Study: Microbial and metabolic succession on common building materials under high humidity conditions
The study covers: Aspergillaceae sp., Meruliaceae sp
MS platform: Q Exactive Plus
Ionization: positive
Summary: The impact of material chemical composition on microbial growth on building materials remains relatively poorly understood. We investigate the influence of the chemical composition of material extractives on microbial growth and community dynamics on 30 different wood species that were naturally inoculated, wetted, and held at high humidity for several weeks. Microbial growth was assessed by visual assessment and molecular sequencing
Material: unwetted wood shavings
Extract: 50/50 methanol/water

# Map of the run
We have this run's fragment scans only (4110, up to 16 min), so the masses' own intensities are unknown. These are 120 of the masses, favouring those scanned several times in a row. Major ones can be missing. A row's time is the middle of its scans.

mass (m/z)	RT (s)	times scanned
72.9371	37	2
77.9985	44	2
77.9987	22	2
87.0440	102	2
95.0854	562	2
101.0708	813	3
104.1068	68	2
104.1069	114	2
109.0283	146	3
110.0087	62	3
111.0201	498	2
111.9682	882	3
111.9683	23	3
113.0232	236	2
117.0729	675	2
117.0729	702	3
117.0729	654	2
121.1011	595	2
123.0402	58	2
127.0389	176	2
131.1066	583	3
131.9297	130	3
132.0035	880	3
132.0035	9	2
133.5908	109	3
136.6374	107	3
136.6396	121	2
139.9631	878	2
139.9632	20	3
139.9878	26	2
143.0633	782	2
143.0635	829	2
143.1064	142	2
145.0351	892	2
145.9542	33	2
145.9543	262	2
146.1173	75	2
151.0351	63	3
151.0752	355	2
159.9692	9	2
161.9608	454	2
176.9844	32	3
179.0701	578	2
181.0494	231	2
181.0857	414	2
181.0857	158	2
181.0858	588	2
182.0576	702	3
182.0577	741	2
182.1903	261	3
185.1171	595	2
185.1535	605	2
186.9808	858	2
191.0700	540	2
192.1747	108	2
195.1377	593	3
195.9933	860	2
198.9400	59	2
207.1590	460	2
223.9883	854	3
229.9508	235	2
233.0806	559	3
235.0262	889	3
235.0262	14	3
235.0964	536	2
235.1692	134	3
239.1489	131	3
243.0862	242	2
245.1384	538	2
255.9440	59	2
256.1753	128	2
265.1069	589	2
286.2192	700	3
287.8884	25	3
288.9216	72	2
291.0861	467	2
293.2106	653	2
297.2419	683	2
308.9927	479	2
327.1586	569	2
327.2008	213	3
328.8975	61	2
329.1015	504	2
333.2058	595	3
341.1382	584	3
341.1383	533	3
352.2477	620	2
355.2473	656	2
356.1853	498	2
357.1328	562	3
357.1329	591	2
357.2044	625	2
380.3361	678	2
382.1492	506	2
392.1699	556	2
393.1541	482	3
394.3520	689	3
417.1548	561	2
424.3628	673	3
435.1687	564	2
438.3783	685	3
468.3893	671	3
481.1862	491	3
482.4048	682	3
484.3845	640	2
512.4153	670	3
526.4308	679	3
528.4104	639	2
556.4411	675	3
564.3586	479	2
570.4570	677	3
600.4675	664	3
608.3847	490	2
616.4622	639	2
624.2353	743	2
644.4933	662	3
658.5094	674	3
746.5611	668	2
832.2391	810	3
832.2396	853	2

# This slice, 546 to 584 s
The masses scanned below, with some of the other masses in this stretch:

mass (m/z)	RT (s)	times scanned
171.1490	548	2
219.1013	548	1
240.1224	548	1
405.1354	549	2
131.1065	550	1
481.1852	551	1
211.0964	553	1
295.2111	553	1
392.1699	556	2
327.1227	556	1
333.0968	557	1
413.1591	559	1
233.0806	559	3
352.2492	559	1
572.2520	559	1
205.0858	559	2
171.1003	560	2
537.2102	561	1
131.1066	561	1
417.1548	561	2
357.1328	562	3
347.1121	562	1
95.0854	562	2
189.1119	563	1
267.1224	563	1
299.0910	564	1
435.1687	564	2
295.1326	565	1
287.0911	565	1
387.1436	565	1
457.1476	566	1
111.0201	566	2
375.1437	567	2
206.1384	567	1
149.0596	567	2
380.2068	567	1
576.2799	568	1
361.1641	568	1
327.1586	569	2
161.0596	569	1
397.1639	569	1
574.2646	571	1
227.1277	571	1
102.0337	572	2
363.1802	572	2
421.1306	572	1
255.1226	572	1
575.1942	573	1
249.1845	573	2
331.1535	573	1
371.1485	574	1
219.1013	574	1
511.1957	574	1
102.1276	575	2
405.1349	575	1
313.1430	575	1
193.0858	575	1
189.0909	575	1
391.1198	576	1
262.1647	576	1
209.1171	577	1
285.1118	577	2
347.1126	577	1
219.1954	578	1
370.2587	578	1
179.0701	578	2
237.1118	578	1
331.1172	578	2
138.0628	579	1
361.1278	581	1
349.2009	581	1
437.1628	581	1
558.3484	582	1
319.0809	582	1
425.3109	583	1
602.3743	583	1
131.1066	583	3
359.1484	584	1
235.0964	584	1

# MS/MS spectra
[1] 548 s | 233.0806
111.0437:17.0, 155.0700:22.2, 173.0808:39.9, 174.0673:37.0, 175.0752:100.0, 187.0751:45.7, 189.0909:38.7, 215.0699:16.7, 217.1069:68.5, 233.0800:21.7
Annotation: C13H13O4+; most likely C13H12O4 as [M+H]+. No structure assigned.
Annotated peaks: 111.0437 C6H7O2+ (C7H6O2 lost) | 174.0673 C11H10O2+• | 175.0752 C11H11O2+ (C2H2O2 lost) | 187.0751 C12H11O2+ (CH2O2 lost) | 189.0909 C12H13O2+ (CO2 lost) | 215.0699 C13H11O3+ (H2O lost) | 233.0800 C13H13O4+ precursor

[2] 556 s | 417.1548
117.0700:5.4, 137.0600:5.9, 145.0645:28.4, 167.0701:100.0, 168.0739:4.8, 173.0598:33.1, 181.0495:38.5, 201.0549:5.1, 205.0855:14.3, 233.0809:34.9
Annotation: Ion formula C22H25O8+; adduct and structure open.
Annotated peaks: 117.0700 C9H9+ | 137.0600 C8H9O2+ | 145.0645 C10H9O+ | 167.0701 C9H11O3+ | 173.0598 C11H9O2+ | 181.0495 C9H9O4+ | 201.0549 C12H9O3+ | 205.0855 C12H13O3+ | 233.0809 C13H13O4+ (C9H12O4 lost)
Chance of each structure for C22H26O9 [M+H-H2O]+: Ciwujiatone, COc1cc(C(=O)C2COC(c3cc(OC)c(O)c(OC)c3)C2CO)cc(OC)c1O, p=34% | other, p=66%

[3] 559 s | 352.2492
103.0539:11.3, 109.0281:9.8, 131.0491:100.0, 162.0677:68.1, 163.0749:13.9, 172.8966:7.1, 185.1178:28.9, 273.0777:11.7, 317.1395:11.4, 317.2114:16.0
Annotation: Best ion formula, uncertain: C20H34NO4+.
Annotated peaks: 103.0539 C8H7+ | 109.0281 C6H5O2+ | 131.0491 C9H7O+ | 162.0677 C10H10O2+• | 163.0749 C10H11O2+ (C10H23NO2 lost) | 185.1178 C10H17O3+ (C10H17NO lost) | 317.2114 C20H29O3+ (H2O + NH3 lost)

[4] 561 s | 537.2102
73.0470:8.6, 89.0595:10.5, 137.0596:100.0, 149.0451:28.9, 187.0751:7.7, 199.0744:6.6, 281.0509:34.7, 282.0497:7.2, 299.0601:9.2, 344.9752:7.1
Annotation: Low-mass fragments fit 89.0595 C4H9O2+. No confident formula. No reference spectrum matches.

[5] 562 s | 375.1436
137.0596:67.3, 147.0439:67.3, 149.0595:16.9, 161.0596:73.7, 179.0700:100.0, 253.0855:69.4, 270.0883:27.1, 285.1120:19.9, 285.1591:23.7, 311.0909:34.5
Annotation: C20H23O7+; most likely C20H22O7 as [M+H]+. No structure assigned.
Annotated peaks: 137.0596 C8H9O2+ | 147.0439 C9H7O2+ | 149.0595 C9H9O2+ | 161.0596 C10H9O2+ | 179.0700 C10H11O3+ (C10H12O4 lost) | 253.0855 C16H13O3+ (C4H10O4 lost) | 270.0883 C16H14O4+• | 285.1120 C17H17O4+ (C3H6O3 lost) | 311.0909 C18H15O5+
Chance of each structure for C20H22O7 [M+H]+: Erythro-Guaiacylglycerol-beta-coniferyl aldehyde ether, COc1cc(C(O)C(CO)Oc2ccc(C=CC=O)cc2OC)ccc1O, p=21% | COc1cc(C(O)C(O)COc2ccc(C=CC=O)cc2OC)ccc1O, p=12% | other, p=67%

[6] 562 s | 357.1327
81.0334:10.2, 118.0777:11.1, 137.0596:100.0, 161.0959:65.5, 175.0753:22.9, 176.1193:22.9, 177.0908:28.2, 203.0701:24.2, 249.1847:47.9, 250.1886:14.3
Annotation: Ion formula C20H21O6+; adduct and structure open.
Annotated peaks: 81.0334 C5H5O+ | 118.0777 C9H10+• | 137.0596 C8H9O2+ | 161.0959 C11H13O+ (C9H8O5 lost) | 175.0753 C11H11O2+ (C9H10O4 lost) | 176.1193 C12H16O+• | 177.0908 C11H13O2+ (C9H8O4 lost) | 203.0701 C12H11O3+ (C8H10O3 lost)
Chance of each structure: Pluviatilol, COc1cc(C2OCC3C(c4ccc5c(c4)OCO5)OCC23)ccc1O as [M+H]+, p=8% | 6-hydroxypinoresinol, COc1cc(C2OCC3C2COC3(O)c2ccc(O)c(OC)c2)ccc1O as [M+H-H2O]+, p=4% | Balanophonin, COc1cc(C2Oc3c(OC)cc(C=CC=O)cc3C2CO)ccc1O as [M+H]+, p=4% | other, p=84%

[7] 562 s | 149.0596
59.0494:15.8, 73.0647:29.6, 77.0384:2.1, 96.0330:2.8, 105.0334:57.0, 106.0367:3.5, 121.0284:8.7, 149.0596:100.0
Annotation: Ion formula C9H9O2+; adduct and structure open.
Annotated peaks: 105.0334 C7H5O+ (C2H4O lost) | 121.0284 C7H5O2+ (C2H4 lost) | 149.0596 C9H9O2+ precursor

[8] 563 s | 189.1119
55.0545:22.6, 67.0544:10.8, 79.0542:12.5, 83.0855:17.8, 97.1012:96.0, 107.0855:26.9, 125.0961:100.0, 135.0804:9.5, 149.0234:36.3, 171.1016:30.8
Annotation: Neutral formula C9H16O4 ([M+H]+); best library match Azelaic acid, SMILES O=C(O)CCCCCCCC(=O)O. Compound class: Lipids and lipid-like molecules > Fatty Acyls.
Annotated peaks: 55.0545 C4H7+ (C5H10O4 lost) | 67.0544 C5H7+ (C4H10O4 lost) | 79.0542 C6H7+ | 83.0855 C6H11+ (C3H6O4 lost) | 97.1012 C7H13+ (C2H4O4 lost) | 107.0855 C8H11+ | 125.0961 C8H13O+ (CH2O2 + H2O lost) | 135.0804 C9H11O+ (3 H2O lost) | 171.1016 C9H15O3+ (H2O lost)

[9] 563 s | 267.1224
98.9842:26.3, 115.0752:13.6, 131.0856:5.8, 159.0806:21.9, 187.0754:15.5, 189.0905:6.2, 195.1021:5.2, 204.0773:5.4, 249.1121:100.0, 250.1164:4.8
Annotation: C14H19O5+; most likely C14H18O5 as [M+H]+. No structure assigned.
Annotated peaks: 115.0752 C6H11O2+ (C8H8O3 lost) | 131.0856 C10H11+ (C4H8O5 lost) | 159.0806 C11H11O+ (C3H8O4 lost) | 187.0754 C12H11O2+ | 189.0905 C12H13O2+ (C2H6O3 lost) | 195.1021 C11H15O3+ (C3H4O2 lost) | 249.1121 C14H17O4+ (H2O lost)

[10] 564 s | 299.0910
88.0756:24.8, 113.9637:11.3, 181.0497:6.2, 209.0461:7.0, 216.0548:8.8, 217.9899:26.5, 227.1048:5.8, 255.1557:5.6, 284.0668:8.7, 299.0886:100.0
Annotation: Low-mass fragments fit 88.0756 C4H10NO+. No confident formula. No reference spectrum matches.

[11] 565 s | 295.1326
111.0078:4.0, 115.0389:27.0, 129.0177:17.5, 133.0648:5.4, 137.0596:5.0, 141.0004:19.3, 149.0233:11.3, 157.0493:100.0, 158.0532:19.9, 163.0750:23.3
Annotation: Ion formula C19H19O3+; adduct and structure open. A better scan would help confirm this. Some main peaks are unassigned, so the spectrum may be mixed.

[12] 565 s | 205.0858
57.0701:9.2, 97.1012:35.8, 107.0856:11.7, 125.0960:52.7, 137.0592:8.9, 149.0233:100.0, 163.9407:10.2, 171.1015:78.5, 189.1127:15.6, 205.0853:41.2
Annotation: Ion formula C12H13O3+; adduct and structure open.

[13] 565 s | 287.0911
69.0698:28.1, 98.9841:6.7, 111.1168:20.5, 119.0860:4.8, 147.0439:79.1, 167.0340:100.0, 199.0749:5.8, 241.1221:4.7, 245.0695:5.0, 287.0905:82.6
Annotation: Likely Sakuranetin, COc1cc(O)c2c(c1)OC(c1ccc(O)cc1)CC2=O (C16H14O5, [M+H]+). Class: Flavonoids.
Annotated peaks: 69.0698 C5H9+ | 119.0860 C9H11+ (C7H4O5 lost) | 147.0439 C9H7O2+ (C7H8O3 lost) | 167.0340 C8H7O4+ (C8H8O lost) | 199.0749 C13H11O2+ (C3H4O3 lost) | 287.0905 C16H15O5+ precursor
Chance of each structure for C16H14O5 [M+H]+: Sakuranetin, COc1cc(O)c2c(c1)OC(c1ccc(O)cc1)CC2=O, p=88% | other, p=12%

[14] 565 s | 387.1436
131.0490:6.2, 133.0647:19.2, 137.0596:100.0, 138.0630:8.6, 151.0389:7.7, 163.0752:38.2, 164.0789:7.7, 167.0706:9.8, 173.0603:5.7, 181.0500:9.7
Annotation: C21H23O7+; most likely C21H22O7 as [M+H]+. No structure assigned.
Annotated peaks: 131.0490 C9H7O+ | 133.0647 C9H9O+ | 137.0596 C8H9O2+ | 151.0389 C8H7O3+ | 163.0752 C10H11O2+ | 167.0706 C9H11O3+ | 173.0603 C11H9O2+ | 181.0500 C9H9O4+
Chance of each structure for C21H22O7 [M+H]+: COc1cc(CC2COC(=O)C2=Cc2cc(OC)c(O)c(OC)c2)ccc1O, p=11% | other, p=89%

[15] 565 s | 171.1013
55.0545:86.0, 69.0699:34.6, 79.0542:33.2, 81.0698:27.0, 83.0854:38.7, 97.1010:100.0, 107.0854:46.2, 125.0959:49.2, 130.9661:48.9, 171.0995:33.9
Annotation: Ion formula C9H15O3+; adduct and structure open. Class: Lactones.
Annotated peaks: 55.0545 C4H7+ (C5H8O3 lost) | 69.0699 C5H9+ (C4H6O3 lost) | 79.0542 C6H7+ (C3H8O3 lost) | 81.0698 C6H9+ (C3H6O3 lost) | 83.0854 C6H11+ (C3H4O3 lost) | 97.1010 C7H13+ (C2H2O3 lost) | 107.0854 C8H11+ (CH2O2 + H2O lost) | 125.0959 C8H13O+ (CH2O2 lost) | 171.0995 C9H15O3+ precursor

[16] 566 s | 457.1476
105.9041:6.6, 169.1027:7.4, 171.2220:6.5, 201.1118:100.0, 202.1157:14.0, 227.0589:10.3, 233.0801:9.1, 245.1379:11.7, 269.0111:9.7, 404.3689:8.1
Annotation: Tentatively Ciwujiatone, COc1cc(C(=O)C2COC(c3cc(OC)c(O)c(OC)c3)C2CO)cc(OC)c1O or a related isomer (C22H26O9, [M+Na]+). Class: Furanoid lignans. Another ion of the same compound would help confirm this.
Annotated peaks: 201.1118 C10H17O4+ | 233.0801 C13H13O4+ | 245.1379 C12H21O5+

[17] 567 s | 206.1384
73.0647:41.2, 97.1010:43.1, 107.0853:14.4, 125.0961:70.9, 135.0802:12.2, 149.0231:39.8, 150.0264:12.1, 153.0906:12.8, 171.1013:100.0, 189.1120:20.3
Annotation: Elutes with scan 8, and together they fit one molecule, C9H16O4, as [M+H]+ there and [M+NH4]+ here. So this ion is probably C9H20NO4+.
Annotated peaks: 73.0647 C4H9O+ (C5H11NO3 lost) | 97.1010 C7H13+ (C2H7NO4 lost) | 107.0853 C8H11+ | 125.0961 C8H13O+ | 135.0802 C9H11O+ | 153.0906 C9H13O2+ (2 H2O + NH3 lost) | 171.1013 C9H15O3+ (H2O + NH3 lost) | 189.1120 C9H17O4+ (NH3 lost)
Chance of each structure for C9H16O4 [M+NH4]+: Azelaic acid, O=C(O)CCCCCCCC(=O)O, p=35% | other, p=65%

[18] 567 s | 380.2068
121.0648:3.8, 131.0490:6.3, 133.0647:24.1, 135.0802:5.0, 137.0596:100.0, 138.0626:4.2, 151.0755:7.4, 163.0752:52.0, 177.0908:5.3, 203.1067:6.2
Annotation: Tentatively Secoisolariciresinol, COc1cc(CC(CO)C(CO)Cc2ccc(O)c(OC)c2)ccc1O or a related isomer (C20H26O6, [M+NH4]+). Class: Dibenzylbutane lignans.
Annotated peaks: 131.0490 C9H7O+ | 133.0647 C9H9O+ | 135.0802 C9H11O+ | 137.0596 C8H9O2+ | 151.0755 C9H11O2+ | 163.0752 C10H11O2+ | 177.0908 C11H13O2+ | 203.1067 C13H15O2+ (C7H15NO4 lost)
Chance of each structure for C20H26O6 [M+NH4]+: Secoisolariciresinol, COc1cc(CC(CO)C(CO)Cc2ccc(O)c(OC)c2)ccc1O, p=23% | Tetrahydrodehydrodiconiferyl alcohol, COc1cc(CC(CO)c2cc(CCCO)cc(OC)c2O)ccc1O, p=4% | other, p=73%

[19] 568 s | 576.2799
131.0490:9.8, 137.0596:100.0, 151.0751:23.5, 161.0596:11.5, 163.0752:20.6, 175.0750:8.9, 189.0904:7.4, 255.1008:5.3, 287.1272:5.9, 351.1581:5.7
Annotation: Tentatively COc1cc(CC(CO)C(CO)Cc2ccc(OC(CO)C(O)c3ccc(O)c(OC)c3)c(OC)c2)ccc1O or a related isomer (C30H38O10, [M+NH4]+). Class: Dibenzylbutane lignans.
Annotated peaks: 131.0490 C9H7O+ | 137.0596 C8H9O2+ | 151.0751 C9H11O2+ | 161.0596 C10H9O2+ | 163.0752 C10H11O2+ | 175.0750 C11H11O2+ | 189.0904 C12H13O2+ | 255.1008 C16H15O3+ | 287.1272 C17H19O4+ | 351.1581 C22H23O4+
Chance of each structure for C30H38O10 [M+NH4]+: COc1cc(CC(CO)C(CO)Cc2ccc(OC(CO)C(O)c3ccc(O)c(OC)c3)c(OC)c2)ccc1O, p=33% | other, p=67%

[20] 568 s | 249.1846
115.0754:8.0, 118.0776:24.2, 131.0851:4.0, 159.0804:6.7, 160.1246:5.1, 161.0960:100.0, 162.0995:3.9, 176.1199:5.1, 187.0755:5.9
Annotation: C16H25O2+; most likely C16H24O2 as [M+H]+. No structure assigned.
Annotated peaks: 115.0754 C6H11O2+ (C10H14 lost) | 118.0776 C9H10+• | 131.0851 C10H11+ (C6H14O2 lost) | 161.0960 C11H13O+ (C5H12O lost)

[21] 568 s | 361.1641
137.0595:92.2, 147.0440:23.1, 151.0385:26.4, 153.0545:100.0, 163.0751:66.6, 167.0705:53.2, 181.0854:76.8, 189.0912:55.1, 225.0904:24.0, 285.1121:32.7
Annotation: Ion formula C20H25O6+; adduct and structure open.
Annotated peaks: 137.0595 C8H9O2+ | 147.0440 C9H7O2+ | 151.0385 C8H7O3+ | 153.0545 C8H9O3+ | 163.0751 C10H11O2+ (C10H14O4 lost) | 167.0705 C9H11O3+ (C11H14O3 lost) | 181.0854 C10H13O3+ (C10H12O3 lost) | 189.0912 C12H13O2+ (C8H12O4 lost) | 225.0904 C15H13O2+ (C5H12O4 lost) | 285.1121 C17H17O4+ (C3H8O2 lost)

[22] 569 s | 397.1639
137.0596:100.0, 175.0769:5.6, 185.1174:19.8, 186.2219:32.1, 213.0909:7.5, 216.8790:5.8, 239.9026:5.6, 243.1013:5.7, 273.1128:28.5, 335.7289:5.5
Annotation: Best ion formula, uncertain: C23H25O6+.
Annotated peaks: 137.0596 C8H9O2+ | 185.1174 C10H17O3+ | 213.0909 C14H13O2+ (C9H12O4 lost) | 243.1013 C15H15O3+ (C8H10O3 lost) | 273.1128 C16H17O4+ (C7H8O2 lost)
Chance of each structure for C23H24O6 [M+H]+: 1,9-bis(4-hydroxy-3-methoxyphenyl)nona-2,7-diene-4,6-dione, COc1cc(CC=CC(=O)CC(=O)C=CCc2ccc(O)c(OC)c2)ccc1O, p=11% | other, p=89%

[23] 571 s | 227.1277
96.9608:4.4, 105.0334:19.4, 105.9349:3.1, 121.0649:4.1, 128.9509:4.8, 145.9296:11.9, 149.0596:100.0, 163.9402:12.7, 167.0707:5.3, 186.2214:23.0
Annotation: Best ion formula, uncertain: C12H19O4+.
Annotated peaks: 105.0334 C7H5O+ | 121.0649 C8H9O+ (C4H10O3 lost) | 149.0596 C9H9O2+ | 167.0707 C9H11O3+ (C3H8O lost)

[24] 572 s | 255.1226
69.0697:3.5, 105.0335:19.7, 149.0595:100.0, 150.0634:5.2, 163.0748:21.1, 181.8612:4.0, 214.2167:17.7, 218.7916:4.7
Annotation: Likely 2-[2-(2-hydroxyethoxy)ethoxy]ethyl benzoate, O=C(OCCOCCOCCO)c1ccccc1 (C13H18O5, [M+H]+).
Annotated peaks: 105.0335 C7H5O+ benzoyl | 149.0595 C9H9O2+ (C4H10O3 lost) | 163.0748 C10H11O2+ (C3H8O3 lost)
Chance of each structure for C13H18O5 [M+H]+: 2-[2-(2-hydroxyethoxy)ethoxy]ethyl benzoate, O=C(OCCOCCOCCO)c1ccccc1, p=76% | other, p=24%

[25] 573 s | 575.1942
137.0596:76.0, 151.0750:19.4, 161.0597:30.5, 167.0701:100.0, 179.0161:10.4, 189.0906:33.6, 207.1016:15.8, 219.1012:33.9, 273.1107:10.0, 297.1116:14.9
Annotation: Candidate ion formulas, none certain: C23H36NaO15+ 0.20; C20H35N2O17+ 0.11. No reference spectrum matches.

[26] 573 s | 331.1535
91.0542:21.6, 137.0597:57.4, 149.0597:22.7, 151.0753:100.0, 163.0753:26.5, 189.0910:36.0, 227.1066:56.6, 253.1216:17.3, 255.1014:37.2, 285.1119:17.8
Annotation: C19H23O5+; most likely C19H22O5 as [M+H]+. No structure assigned.
Annotated peaks: 91.0542 C7H7+ | 137.0597 C8H9O2+ (C11H14O3 lost) | 149.0597 C9H9O2+ (C10H14O3 lost) | 151.0753 C9H11O2+ (C10H12O3 lost) | 163.0753 C10H11O2+ (C9H12O3 lost) | 189.0910 C12H13O2+ (C7H10O3 lost) | 227.1066 C15H15O2+ (C4H8O3 lost) | 253.1216 C17H17O2+ (C2H6O3 lost) | 255.1014 C16H15O3+ (C3H8O2 lost) | 285.1119 C17H17O4+ (C2H6O lost)

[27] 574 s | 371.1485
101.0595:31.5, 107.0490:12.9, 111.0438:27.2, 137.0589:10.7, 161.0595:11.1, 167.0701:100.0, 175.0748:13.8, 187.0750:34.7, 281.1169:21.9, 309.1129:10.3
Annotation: Best ion formula, uncertain: C21H23O6+.
Annotated peaks: 101.0595 C5H9O2+ | 107.0490 C7H7O+ | 111.0438 C6H7O2+ | 137.0589 C8H9O2+ | 161.0595 C10H9O2+ | 167.0701 C9H11O3+ | 175.0748 C11H11O2+ (C10H12O4 lost) | 187.0750 C12H11O2+ (C9H12O4 lost) | 281.1169 C18H17O3+ (C3H6O3 lost) | 309.1129 C19H17O4+ (C2H6O2 lost)

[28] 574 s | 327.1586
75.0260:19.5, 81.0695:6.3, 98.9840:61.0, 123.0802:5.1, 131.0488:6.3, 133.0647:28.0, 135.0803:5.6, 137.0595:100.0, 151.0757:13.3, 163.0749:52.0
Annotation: Ion formula C20H23O4+; adduct and structure open.
Annotated peaks: 81.0695 C6H9+ | 123.0802 C8H11O+ | 131.0488 C9H7O+ (C11H16O3 lost) | 133.0647 C9H9O+ (C11H14O3 lost) | 135.0803 C9H11O+ (C11H12O3 lost) | 137.0595 C8H9O2+ (C12H14O2 lost) | 151.0757 C9H11O2+ (C11H12O2 lost) | 163.0749 C10H11O2+ (C10H12O2 lost)

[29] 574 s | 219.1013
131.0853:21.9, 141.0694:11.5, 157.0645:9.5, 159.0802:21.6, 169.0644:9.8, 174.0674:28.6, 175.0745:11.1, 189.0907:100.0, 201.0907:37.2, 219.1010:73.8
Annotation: Ion formula C13H15O3+; adduct and structure open.
Annotated peaks: 131.0853 C10H11+ (C3H4O3 lost) | 141.0694 C11H9+ (C2H6O3 lost) | 157.0645 C11H9O+ (C2H6O2 lost) | 159.0802 C11H11O+ (C2H4O2 lost) | 169.0644 C12H9O+ | 174.0674 C11H10O2+• | 175.0745 C11H11O2+ (C2H4O lost) | 189.0907 C12H13O2+ (CH2O lost) | 201.0907 C13H13O2+ (H2O lost) | 219.1010 C13H15O3+ precursor

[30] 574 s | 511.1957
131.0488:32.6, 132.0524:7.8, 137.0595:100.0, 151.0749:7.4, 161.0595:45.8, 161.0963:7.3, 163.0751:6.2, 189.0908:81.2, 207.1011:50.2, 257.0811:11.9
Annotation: Best ion formula, uncertain: C28H31O9+.
Annotated peaks: 131.0488 C9H7O+ | 137.0595 C8H9O2+ | 151.0749 C9H11O2+ | 161.0595 C10H9O2+ | 161.0963 C11H13O+ | 163.0751 C10H11O2+ | 189.0908 C12H13O2+ | 207.1011 C12H15O3+ | 257.0811 C15H13O4+

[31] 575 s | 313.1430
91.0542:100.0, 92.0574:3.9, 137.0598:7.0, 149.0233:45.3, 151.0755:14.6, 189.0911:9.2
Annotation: [M+H]+ of C19H20O4: Benzyl butyl phthalate, CCCCOC(=O)c1ccccc1C(=O)OCc1ccccc1, or an isomer much like it. Class: Benzene and substituted derivatives.
Annotated peaks: 91.0542 C7H7+ | 137.0598 C8H9O2+ (C11H12O2 lost) | 149.0233 C8H5O3+ (C11H16O lost) | 151.0755 C9H11O2+ (C10H10O2 lost) | 189.0911 C12H13O2+ (C7H8O2 lost)
Chance of each structure for C19H20O4 [M+H]+: Benzyl butyl phthalate, CCCCOC(=O)c1ccccc1C(=O)OCc1ccccc1, p=47% | other, p=53%

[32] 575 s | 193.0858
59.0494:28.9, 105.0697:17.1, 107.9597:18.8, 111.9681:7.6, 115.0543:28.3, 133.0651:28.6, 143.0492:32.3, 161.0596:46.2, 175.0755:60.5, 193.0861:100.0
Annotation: Ion formula C11H13O3+; adduct and structure open.
Annotated peaks: 59.0494 C3H7O+ (C8H6O2 lost) | 105.0697 C8H9+ (C3H4O3 lost) | 115.0543 C9H7+ (C2H6O3 lost) | 133.0651 C9H9O+ (C2H4O2 lost) | 143.0492 C10H7O+ | 161.0596 C10H9O2+ (CH4O lost) | 175.0755 C11H11O2+ (H2O lost) | 193.0861 C11H13O3+ precursor

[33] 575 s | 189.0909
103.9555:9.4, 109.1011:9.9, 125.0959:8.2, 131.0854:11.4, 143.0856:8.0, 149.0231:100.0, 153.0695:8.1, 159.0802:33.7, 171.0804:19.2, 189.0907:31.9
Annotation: Ion formula C12H13O2+; adduct and structure open. Some main peaks are unassigned, so the spectrum may be mixed.

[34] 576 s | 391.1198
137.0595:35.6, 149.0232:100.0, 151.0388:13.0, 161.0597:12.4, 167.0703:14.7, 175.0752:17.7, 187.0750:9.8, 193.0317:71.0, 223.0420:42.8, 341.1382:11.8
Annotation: Candidate ion formulas, none certain: C20H23O6S+ 0.50. The first would be C20H22O6S as [M+H]+. Under C20H23O6S+: fragments: 341.1382 C20H21O5+, 223.0420 C11H11O3S+, 193.0317 C10H9O2S+, 187.0750 C12H11O2+, 175.0752 C11H11O2+, 167.0703 C9H11O3+, 161.0597 C10H9O2+, 151.0388 C8H7O3+, 149.0232 C8H5O3+, 137.0595 C8H9O2+. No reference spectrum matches.

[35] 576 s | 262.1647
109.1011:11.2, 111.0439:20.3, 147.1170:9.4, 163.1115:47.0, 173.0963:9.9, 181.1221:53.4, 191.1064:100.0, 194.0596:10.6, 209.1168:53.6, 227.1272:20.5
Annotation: C12H24NO5+; most likely C12H20O5 as [M+NH4]+. No structure assigned.
Annotated peaks: 109.1011 C8H13+ (C4H11NO5 lost) | 111.0439 C6H7O2+ | 147.1170 C11H15+ | 163.1115 C11H15O+ | 173.0963 C12H13O+ | 181.1221 C11H17O2+ | 191.1064 C12H15O2+ | 209.1168 C12H17O3+ (2 H2O + NH3 lost) | 227.1272 C12H19O4+ (H2O + NH3 lost)

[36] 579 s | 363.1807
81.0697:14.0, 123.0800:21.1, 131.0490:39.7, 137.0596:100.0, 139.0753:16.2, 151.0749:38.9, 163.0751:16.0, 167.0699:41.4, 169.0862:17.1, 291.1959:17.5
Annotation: Elutes with scan 18, and the two masses fit one molecule, C20H26O6, as [M+NH4]+ there and [M+H]+ here. [M+H]+ of C20H26O6; probably Secoisolariciresinol, COc1cc(CC(CO)C(CO)Cc2ccc(O)c(OC)c2)ccc1O or a near isomer.
Annotated peaks: 81.0697 C6H9+ | 123.0800 C8H11O+ | 131.0490 C9H7O+ | 137.0596 C8H9O2+ | 139.0753 C8H11O2+ | 151.0749 C9H11O2+ | 163.0751 C10H11O2+ | 167.0699 C9H11O3+ (C11H16O3 lost) | 169.0862 C9H13O3+ (C11H14O3 lost) | 291.1959 C18H27O3+ (C2O3 lost)
Chance of each structure for C20H26O6 [M+H]+: Secoisolariciresinol, COc1cc(CC(CO)C(CO)Cc2ccc(O)c(OC)c2)ccc1O, p=44% | Tetrahydrodehydrodiconiferyl alcohol, COc1cc(CC(CO)c2cc(CCCO)cc(OC)c2O)ccc1O, p=14% | Ligraminol E, COc1cc(CC(CO)Oc2ccc(CCCO)cc2OC)ccc1O, p=7% | COc1cc(CC(C)C(C)CC2(C(O)C(C)=O)C=CC(=O)O2)ccc1O, p=4% | COc1cc(CC(C)(O)C(C)(O)Cc2ccc(O)c(OC)c2)ccc1O, p=4% | other, p=27%

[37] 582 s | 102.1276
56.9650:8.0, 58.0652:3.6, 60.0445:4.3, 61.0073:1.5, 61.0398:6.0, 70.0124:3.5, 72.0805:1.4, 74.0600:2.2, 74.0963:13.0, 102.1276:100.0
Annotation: [M+H]+ of C6H15N; best candidate, uncertain: Triethylamine, CCN(CC)CC.

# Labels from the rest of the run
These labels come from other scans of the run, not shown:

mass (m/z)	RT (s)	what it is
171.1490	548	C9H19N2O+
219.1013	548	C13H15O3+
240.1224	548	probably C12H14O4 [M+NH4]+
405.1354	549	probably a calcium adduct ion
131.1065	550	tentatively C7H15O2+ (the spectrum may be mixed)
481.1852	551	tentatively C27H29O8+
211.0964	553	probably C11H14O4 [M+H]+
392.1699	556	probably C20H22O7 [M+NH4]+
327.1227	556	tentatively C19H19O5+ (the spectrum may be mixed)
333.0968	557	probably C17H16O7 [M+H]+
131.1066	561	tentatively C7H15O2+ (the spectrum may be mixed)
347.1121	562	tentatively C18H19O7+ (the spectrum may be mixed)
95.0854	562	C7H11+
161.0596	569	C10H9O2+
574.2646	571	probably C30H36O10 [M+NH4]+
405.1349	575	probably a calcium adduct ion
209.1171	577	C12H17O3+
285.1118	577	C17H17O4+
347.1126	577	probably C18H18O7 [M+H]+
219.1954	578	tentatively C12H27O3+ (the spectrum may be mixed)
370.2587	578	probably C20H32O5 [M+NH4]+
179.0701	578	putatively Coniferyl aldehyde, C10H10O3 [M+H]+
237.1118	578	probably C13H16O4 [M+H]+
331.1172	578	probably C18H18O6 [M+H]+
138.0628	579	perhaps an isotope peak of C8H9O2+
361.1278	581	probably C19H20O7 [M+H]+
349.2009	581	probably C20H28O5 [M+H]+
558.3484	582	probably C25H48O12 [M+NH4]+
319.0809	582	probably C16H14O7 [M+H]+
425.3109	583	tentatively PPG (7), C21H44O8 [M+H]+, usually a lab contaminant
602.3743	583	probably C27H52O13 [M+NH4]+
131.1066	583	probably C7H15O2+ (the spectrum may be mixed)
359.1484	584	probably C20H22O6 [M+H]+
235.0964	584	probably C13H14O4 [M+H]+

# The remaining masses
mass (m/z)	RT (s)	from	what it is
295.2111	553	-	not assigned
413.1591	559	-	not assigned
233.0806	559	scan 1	probably C13H12O4 [M+H]+
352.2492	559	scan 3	tentatively C20H34NO4+
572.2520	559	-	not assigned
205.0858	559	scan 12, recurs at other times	probably C12H13O3+ (perhaps background, or a peak's tail)
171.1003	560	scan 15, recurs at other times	C9H15O3+ (perhaps background, or a peak's tail)
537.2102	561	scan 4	not assigned
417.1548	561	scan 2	C22H25O8+
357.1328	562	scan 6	C20H21O6+
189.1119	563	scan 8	putatively Azelaic acid, C9H16O4 [M+H]+
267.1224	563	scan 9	probably C14H18O5 [M+H]+
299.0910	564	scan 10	not assigned
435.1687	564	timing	probably [M+H]+ of the molecule that gives 457.1476 (tentatively Ciwujiatone or an isomer)
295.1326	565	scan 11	probably C19H19O3+ (the spectrum may be mixed)
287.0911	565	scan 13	likely Sakuranetin, C16H14O5 [M+H]+
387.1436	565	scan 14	probably C21H22O7 [M+H]+
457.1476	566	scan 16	tentatively Ciwujiatone or an isomer, C22H26O9 [M+Na]+
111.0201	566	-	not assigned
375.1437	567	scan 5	probably C20H22O7 [M+H]+
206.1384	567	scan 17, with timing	probably [M+NH4]+ of the molecule that gives 189.1119 (putatively Azelaic acid)
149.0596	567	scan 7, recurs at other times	C9H9O2+ (perhaps background, or a peak's tail)
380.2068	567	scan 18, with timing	probably [M+NH4]+ of the molecule that gives 363.1802 (likely Secoisolariciresinol or an isomer)
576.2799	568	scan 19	tentatively COc1cc(CC(CO)C(CO)Cc2ccc(OC(CO)C(O)c3ccc(O)c(OC)c3)c(OC)c2)ccc1O or an isomer, C30H38O10 [M+NH4]+
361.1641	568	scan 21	C20H25O6+
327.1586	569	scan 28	C20H23O4+
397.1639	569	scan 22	tentatively C23H25O6+
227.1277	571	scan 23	tentatively C12H19O4+
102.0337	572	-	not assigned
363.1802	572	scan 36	likely Secoisolariciresinol or an isomer, C20H26O6 [M+H]+
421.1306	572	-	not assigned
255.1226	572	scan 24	likely 2-[2-(2-hydroxyethoxy)ethoxy]ethyl benzoate, C13H18O5 [M+H]+, usually a lab contaminant
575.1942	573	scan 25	not assigned
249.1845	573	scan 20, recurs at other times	probably C16H24O2 [M+H]+ (perhaps background, or a peak's tail)
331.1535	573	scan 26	probably C19H22O5 [M+H]+
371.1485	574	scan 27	tentatively C21H23O6+
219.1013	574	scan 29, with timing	probably [M+H-H2O]+ of the molecule that gives 237.1118 (C13H16O4)
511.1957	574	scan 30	tentatively C28H31O9+
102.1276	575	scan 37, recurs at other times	tentatively Triethylamine, C6H15N [M+H]+, usually a lab contaminant (perhaps background, or a peak's tail)
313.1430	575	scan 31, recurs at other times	Benzyl butyl phthalate or an isomer, C19H20O4 [M+H]+, usually a lab contaminant (perhaps background, or a peak's tail)
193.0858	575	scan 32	C11H13O3+
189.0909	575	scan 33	probably C12H13O2+ (the spectrum may be mixed)
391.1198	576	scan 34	not assigned
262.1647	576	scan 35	probably C12H20O5 [M+NH4]+
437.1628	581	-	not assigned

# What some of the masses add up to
- At 563 s, 2 masses probably come from one molecule, putatively Azelaic acid (C9H16O4): 189.1119 [M+H]+ and 206.1384 [M+NH4]+.
- At 566 s, 2 masses probably come from one molecule, tentatively Ciwujiatone or an isomer (C22H26O9): 457.1476 [M+Na]+ and 435.1687 [M+H]+.
- At 572 s, 2 masses probably come from one molecule, likely Secoisolariciresinol or an isomer (C20H26O6): 363.1802 [M+H]+ and 380.2068 [M+NH4]+.
- At 578 s, 2 masses probably come from one molecule, C13H16O4: 237.1118 [M+H]+ and 219.1013 [M+H-H2O]+.